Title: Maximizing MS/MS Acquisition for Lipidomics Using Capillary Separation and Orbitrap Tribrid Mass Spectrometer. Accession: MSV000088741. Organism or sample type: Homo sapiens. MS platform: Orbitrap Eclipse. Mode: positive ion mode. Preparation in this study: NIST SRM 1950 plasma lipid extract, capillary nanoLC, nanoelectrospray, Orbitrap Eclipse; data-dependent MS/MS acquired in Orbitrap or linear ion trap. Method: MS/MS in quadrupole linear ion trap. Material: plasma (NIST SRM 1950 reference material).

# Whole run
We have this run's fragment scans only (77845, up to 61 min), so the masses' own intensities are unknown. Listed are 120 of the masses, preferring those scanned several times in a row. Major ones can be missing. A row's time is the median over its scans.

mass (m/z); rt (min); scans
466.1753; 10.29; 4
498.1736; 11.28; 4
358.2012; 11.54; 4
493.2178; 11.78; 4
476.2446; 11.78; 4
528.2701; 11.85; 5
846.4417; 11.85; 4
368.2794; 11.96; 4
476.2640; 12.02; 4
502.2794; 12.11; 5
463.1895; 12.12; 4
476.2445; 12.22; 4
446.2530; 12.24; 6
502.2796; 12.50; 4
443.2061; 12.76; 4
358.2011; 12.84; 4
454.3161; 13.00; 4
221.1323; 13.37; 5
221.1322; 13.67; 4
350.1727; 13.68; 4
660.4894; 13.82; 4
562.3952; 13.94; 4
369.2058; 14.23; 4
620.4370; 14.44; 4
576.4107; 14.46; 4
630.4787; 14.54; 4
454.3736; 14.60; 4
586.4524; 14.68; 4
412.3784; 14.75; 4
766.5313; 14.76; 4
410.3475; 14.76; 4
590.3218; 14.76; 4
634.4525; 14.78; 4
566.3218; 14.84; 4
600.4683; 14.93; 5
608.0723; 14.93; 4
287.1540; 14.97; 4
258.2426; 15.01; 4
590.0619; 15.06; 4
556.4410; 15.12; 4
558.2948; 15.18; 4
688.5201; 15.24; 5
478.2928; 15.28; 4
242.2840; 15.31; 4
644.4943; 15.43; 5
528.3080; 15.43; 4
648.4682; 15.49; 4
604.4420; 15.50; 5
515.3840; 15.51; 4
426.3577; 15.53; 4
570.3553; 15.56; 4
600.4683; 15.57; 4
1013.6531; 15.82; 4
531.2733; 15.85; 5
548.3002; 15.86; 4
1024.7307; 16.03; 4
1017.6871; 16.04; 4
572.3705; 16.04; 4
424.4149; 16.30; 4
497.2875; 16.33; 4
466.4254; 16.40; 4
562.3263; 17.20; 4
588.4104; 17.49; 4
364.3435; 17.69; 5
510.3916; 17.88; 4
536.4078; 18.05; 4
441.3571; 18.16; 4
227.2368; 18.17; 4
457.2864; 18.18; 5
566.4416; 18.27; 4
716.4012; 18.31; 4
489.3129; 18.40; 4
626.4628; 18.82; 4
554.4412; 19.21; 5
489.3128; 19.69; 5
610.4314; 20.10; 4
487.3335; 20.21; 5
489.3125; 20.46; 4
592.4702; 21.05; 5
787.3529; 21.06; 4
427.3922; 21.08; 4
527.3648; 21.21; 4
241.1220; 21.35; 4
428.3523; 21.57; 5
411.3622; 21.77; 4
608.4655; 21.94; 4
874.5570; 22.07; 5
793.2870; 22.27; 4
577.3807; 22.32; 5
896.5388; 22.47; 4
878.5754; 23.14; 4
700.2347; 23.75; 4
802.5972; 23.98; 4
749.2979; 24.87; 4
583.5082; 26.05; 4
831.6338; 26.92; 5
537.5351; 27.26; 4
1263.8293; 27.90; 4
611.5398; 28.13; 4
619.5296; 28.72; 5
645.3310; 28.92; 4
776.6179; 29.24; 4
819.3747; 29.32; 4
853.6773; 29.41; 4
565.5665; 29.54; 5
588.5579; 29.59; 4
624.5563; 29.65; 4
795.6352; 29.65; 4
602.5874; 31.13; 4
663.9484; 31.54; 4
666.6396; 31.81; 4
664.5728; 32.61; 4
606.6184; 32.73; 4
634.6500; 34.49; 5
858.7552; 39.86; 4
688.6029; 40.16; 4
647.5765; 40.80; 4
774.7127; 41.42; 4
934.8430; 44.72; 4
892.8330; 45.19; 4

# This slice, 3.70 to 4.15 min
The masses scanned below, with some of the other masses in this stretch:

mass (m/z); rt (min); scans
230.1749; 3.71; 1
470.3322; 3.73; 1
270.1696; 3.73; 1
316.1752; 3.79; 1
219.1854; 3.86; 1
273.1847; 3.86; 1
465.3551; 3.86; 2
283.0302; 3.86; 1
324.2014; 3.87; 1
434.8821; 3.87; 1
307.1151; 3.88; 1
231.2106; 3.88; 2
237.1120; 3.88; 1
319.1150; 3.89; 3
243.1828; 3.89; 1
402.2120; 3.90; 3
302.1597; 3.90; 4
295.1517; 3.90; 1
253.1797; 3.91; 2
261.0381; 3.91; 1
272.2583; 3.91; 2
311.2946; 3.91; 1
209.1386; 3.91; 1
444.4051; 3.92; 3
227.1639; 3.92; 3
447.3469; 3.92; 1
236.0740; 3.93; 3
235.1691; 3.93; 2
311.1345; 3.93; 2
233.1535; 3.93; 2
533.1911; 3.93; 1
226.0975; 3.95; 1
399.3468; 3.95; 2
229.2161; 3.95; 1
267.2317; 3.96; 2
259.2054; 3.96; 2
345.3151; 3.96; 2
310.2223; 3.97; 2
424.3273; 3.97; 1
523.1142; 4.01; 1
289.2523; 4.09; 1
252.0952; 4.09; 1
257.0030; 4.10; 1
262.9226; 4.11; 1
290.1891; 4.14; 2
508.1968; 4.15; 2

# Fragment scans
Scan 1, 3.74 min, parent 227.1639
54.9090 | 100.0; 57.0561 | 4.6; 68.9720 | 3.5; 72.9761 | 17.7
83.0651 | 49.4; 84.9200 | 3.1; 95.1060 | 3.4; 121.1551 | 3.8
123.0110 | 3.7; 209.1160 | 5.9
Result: The ion is C13H23O3+. This scan alone may not settle the call. Much of the strong signal is not assigned to this ion.

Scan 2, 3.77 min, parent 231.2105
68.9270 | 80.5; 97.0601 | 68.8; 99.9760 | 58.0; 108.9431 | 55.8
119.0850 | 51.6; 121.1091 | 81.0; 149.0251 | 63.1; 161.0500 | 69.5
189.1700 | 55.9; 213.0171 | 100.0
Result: No annotation.

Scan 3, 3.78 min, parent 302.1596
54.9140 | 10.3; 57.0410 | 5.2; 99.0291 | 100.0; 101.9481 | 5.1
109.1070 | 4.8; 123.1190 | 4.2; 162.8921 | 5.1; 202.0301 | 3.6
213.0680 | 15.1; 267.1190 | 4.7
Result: The ion is C14H24NO6+. This scan alone may not settle the call.

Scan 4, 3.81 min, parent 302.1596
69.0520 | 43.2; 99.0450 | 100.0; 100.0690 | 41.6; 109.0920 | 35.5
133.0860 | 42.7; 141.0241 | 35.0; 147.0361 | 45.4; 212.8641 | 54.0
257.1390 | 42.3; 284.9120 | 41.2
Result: The ion is C14H24NO6+. This scan alone may not settle the call. Much of the strong signal is not assigned to this ion.

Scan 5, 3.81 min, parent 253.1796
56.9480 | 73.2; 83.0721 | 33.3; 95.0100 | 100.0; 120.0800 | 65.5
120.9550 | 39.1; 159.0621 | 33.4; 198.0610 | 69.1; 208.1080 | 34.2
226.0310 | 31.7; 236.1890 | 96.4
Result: Unassigned.

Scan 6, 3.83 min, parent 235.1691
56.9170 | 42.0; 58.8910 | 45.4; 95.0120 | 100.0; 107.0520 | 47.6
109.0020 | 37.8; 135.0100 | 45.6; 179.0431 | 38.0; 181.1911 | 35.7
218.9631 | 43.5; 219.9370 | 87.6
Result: Best ion formula, uncertain: C15H23O2+. Much of the strong signal is not assigned to this ion.

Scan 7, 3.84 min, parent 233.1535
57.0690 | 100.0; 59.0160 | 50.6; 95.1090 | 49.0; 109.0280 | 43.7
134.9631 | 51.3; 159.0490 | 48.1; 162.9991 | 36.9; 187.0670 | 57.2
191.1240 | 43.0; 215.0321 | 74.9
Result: The ion is C15H21O2+. Much of the strong signal is not assigned to this ion.

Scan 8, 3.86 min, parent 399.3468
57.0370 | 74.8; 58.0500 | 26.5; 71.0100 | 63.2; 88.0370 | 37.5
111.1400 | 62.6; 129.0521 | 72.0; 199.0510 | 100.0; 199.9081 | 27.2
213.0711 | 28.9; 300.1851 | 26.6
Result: Best ion formula, uncertain: C24H47O4+. This scan alone may not settle the call. Much of the strong signal is not assigned to this ion.

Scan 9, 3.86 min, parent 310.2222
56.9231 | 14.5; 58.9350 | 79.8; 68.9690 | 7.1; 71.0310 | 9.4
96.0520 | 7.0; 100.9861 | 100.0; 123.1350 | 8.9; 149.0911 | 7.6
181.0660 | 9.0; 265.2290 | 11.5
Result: Unknown.

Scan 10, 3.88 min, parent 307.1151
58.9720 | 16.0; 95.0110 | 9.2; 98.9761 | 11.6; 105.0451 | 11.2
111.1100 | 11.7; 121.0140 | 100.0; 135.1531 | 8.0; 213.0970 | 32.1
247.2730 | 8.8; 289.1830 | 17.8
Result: Best ion formula, uncertain: C14H20NaO6+. Another ion of the same compound would help confirm this.

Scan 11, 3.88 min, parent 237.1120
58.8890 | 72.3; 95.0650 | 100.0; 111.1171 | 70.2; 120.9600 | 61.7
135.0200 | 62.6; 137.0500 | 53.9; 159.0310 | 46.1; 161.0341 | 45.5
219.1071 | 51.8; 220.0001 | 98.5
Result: Unknown.

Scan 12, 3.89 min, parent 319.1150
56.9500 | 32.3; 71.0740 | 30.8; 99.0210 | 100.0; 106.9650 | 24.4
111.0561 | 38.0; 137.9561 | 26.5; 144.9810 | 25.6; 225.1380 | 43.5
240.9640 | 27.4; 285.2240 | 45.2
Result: Best ion formula, uncertain: C15H20NaO6+. Much of the strong signal is not assigned to this ion.

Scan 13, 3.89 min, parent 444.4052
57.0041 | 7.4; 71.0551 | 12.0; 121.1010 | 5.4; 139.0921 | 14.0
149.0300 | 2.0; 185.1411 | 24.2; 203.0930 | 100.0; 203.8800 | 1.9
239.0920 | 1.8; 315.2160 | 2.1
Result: Best ion formula, uncertain: C26H54NO4+. This scan alone may not settle the call.

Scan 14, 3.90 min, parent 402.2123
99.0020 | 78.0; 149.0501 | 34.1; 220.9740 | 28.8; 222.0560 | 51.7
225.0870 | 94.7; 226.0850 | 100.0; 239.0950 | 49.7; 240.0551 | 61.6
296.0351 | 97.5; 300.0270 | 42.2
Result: Best ion formula, uncertain: C19H32NO8+. Much of the strong signal is not assigned to this ion.

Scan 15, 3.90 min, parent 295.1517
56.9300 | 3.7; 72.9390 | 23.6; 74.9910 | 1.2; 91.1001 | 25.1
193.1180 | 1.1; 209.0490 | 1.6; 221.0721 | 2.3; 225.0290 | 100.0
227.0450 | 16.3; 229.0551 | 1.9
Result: Best ion formula, uncertain: C14H24NaO5+. Another ion of the same compound would help confirm this. Much of the strong signal is not assigned to this ion.

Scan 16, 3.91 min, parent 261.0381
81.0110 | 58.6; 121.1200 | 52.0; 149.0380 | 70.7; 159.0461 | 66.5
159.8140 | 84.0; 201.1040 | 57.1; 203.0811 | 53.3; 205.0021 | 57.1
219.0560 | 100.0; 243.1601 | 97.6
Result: No annotation.

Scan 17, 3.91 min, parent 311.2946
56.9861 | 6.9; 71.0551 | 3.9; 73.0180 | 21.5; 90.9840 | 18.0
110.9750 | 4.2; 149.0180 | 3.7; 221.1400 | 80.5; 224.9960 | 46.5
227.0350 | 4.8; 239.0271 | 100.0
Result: Best ion formula, uncertain: C20H39O2+. Much of the strong signal is not assigned to this ion.

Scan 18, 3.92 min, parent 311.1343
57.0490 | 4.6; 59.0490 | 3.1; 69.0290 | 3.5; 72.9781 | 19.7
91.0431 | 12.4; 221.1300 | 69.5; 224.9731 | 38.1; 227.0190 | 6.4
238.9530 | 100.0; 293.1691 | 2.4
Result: Likely siloxane background ion. This scan alone may not settle the call.

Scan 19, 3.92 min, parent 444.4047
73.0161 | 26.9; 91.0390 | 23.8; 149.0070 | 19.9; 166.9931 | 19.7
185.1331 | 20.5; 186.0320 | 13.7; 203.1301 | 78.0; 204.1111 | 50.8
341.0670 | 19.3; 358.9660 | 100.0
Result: Best ion formula, uncertain: C26H54NO4+. Much of the strong signal is not assigned to this ion.

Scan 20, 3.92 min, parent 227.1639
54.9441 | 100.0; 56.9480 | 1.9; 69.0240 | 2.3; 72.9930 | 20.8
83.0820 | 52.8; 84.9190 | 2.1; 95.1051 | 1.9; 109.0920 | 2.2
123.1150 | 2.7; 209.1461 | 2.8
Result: The ion is C13H23O3+. This scan alone may not settle the call. Much of the strong signal is not assigned to this ion.

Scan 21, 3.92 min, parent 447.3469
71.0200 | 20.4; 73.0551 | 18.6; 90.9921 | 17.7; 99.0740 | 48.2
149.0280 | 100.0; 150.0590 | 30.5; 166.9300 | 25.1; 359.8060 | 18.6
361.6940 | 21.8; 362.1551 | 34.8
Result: Best ion formula, uncertain: C28H47O4+. Much of the strong signal is not assigned to this ion.

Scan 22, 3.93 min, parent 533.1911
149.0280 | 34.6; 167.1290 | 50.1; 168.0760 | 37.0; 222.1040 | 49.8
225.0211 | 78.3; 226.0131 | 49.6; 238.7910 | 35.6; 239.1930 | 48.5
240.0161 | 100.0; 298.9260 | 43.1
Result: No confident match or formula.

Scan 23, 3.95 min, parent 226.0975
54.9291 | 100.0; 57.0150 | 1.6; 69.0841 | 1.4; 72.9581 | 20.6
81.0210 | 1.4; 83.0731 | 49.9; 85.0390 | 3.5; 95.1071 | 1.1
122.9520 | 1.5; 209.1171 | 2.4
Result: Best ion formula, uncertain: C13H12N3O+. Much of the strong signal is not assigned to this ion.

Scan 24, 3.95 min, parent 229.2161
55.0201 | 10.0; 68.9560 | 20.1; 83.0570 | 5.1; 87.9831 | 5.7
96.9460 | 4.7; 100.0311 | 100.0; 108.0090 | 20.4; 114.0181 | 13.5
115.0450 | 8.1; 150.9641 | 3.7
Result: Best ion formula, uncertain: C14H29O2+.

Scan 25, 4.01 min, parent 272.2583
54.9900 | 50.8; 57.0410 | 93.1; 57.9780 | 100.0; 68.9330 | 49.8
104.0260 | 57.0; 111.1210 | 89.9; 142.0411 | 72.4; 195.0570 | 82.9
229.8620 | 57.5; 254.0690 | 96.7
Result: Best ion formula, uncertain: C16H34NO2+. Much of the strong signal is not assigned to this ion.

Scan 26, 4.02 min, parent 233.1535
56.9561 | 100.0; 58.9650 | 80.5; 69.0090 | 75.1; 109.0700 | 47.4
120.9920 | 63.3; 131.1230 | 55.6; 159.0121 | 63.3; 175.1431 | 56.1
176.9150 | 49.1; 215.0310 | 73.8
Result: The ion is C15H21O2+. This scan alone may not settle the call. Much of the strong signal is not assigned to this ion.

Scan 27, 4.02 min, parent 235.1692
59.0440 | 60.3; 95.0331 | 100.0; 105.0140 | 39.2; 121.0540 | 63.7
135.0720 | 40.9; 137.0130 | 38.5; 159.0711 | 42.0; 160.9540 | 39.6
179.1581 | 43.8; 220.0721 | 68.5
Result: Best ion formula, uncertain: C15H23O2+. Much of the strong signal is not assigned to this ion.

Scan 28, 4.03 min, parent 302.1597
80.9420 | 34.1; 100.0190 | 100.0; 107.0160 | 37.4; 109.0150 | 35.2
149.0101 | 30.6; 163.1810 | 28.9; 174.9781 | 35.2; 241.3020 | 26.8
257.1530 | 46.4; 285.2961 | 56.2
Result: The ion is C14H24NO6+. This scan alone may not settle the call. Much of the strong signal is not assigned to this ion.

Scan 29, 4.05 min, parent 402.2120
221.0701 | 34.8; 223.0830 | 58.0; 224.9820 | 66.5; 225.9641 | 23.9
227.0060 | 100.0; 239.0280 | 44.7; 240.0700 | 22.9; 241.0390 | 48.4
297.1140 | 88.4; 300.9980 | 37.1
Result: Likely siloxane background ion. This scan alone may not settle the call.

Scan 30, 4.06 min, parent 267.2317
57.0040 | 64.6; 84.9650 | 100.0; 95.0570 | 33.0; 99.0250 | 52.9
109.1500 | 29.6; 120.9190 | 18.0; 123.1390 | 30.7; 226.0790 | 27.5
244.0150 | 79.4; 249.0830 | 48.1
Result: Best ion formula, uncertain: C17H31O2+. Much of the strong signal is not assigned to this ion.

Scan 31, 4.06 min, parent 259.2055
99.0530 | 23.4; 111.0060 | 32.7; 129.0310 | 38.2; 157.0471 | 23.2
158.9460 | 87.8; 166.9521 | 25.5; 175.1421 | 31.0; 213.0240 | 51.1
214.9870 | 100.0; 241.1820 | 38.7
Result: Not annotated.

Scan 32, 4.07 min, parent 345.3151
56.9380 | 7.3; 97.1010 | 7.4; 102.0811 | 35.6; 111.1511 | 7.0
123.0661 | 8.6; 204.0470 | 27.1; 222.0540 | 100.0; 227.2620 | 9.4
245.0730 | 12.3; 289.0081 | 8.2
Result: Not annotated.

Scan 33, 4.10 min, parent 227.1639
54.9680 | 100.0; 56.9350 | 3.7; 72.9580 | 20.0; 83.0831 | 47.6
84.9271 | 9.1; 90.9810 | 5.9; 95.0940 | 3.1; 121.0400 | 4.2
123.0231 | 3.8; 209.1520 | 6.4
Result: The ion is C13H23O3+. This scan alone may not settle the call. Much of the strong signal is not assigned to this ion.

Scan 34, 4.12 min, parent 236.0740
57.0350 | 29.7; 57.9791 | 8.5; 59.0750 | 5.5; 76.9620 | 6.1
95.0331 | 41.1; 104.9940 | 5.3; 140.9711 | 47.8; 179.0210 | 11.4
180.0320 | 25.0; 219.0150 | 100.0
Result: Best ion formula, uncertain: C12H14NO2S+. This scan alone may not settle the call. Much of the strong signal is not assigned to this ion.

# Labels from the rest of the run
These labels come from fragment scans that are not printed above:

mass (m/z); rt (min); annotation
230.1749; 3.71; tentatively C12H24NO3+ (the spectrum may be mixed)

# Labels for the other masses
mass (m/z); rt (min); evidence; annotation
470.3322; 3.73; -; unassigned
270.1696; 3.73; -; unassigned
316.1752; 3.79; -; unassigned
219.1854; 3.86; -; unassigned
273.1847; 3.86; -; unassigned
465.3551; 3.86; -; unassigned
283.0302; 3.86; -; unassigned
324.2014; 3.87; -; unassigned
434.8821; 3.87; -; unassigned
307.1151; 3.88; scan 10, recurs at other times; tentatively C14H20NaO6+ (perhaps background, or a peak's tail)
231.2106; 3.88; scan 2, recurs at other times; unassigned (perhaps background, or a peak's tail)
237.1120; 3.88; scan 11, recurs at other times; unassigned (perhaps background, or a peak's tail)
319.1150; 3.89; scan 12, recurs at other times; tentatively C15H20NaO6+ (the spectrum may be mixed) (perhaps background, or a peak's tail)
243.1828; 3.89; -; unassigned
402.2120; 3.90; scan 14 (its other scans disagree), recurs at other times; tentatively C19H32NO8+ (the spectrum may be mixed) (perhaps background, or a peak's tail)
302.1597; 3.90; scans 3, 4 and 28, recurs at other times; probably C14H24NO6+ (perhaps background, or a peak's tail)
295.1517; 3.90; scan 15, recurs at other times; tentatively C14H24NaO5+ (the spectrum may be mixed) (perhaps background, or a peak's tail)
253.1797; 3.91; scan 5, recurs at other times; unassigned (perhaps background, or a peak's tail)
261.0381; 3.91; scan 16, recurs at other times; unassigned (perhaps background, or a peak's tail)
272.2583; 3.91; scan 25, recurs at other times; tentatively C16H34NO2+ (the spectrum may be mixed) (perhaps background, or a peak's tail)
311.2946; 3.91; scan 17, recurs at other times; tentatively C20H39O2+ (the spectrum may be mixed) (perhaps background, or a peak's tail)
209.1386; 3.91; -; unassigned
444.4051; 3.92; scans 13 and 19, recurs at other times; tentatively C26H54NO4+ (perhaps background, or a peak's tail)
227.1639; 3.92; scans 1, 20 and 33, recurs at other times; probably C13H23O3+ (the spectrum may be mixed) (perhaps background, or a peak's tail)
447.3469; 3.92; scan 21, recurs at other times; tentatively C28H47O4+ (the spectrum may be mixed) (perhaps background, or a peak's tail)
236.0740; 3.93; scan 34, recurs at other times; tentatively C12H14NO2S+ (the spectrum may be mixed) (perhaps background, or a peak's tail)
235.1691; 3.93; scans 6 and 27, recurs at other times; tentatively C15H23O2+ (the spectrum may be mixed) (perhaps background, or a peak's tail)
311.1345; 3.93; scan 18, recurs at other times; probably a siloxane background ion (perhaps background, or a peak's tail)
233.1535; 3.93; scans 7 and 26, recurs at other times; probably C15H21O2+ (the spectrum may be mixed) (perhaps background, or a peak's tail)
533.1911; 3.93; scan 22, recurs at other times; unassigned (perhaps background, or a peak's tail)
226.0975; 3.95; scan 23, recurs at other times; tentatively C13H12N3O+ (the spectrum may be mixed) (perhaps background, or a peak's tail)
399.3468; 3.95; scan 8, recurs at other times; tentatively C24H47O4+ (the spectrum may be mixed) (perhaps background, or a peak's tail)
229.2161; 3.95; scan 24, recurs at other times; tentatively C14H29O2+ (perhaps background, or a peak's tail)
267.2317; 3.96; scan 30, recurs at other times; tentatively C17H31O2+ (the spectrum may be mixed) (perhaps background, or a peak's tail)
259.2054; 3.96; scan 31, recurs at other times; unassigned (perhaps background, or a peak's tail)
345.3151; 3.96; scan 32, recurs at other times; unassigned (perhaps background, or a peak's tail)
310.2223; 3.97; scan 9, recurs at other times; unassigned (perhaps background, or a peak's tail)
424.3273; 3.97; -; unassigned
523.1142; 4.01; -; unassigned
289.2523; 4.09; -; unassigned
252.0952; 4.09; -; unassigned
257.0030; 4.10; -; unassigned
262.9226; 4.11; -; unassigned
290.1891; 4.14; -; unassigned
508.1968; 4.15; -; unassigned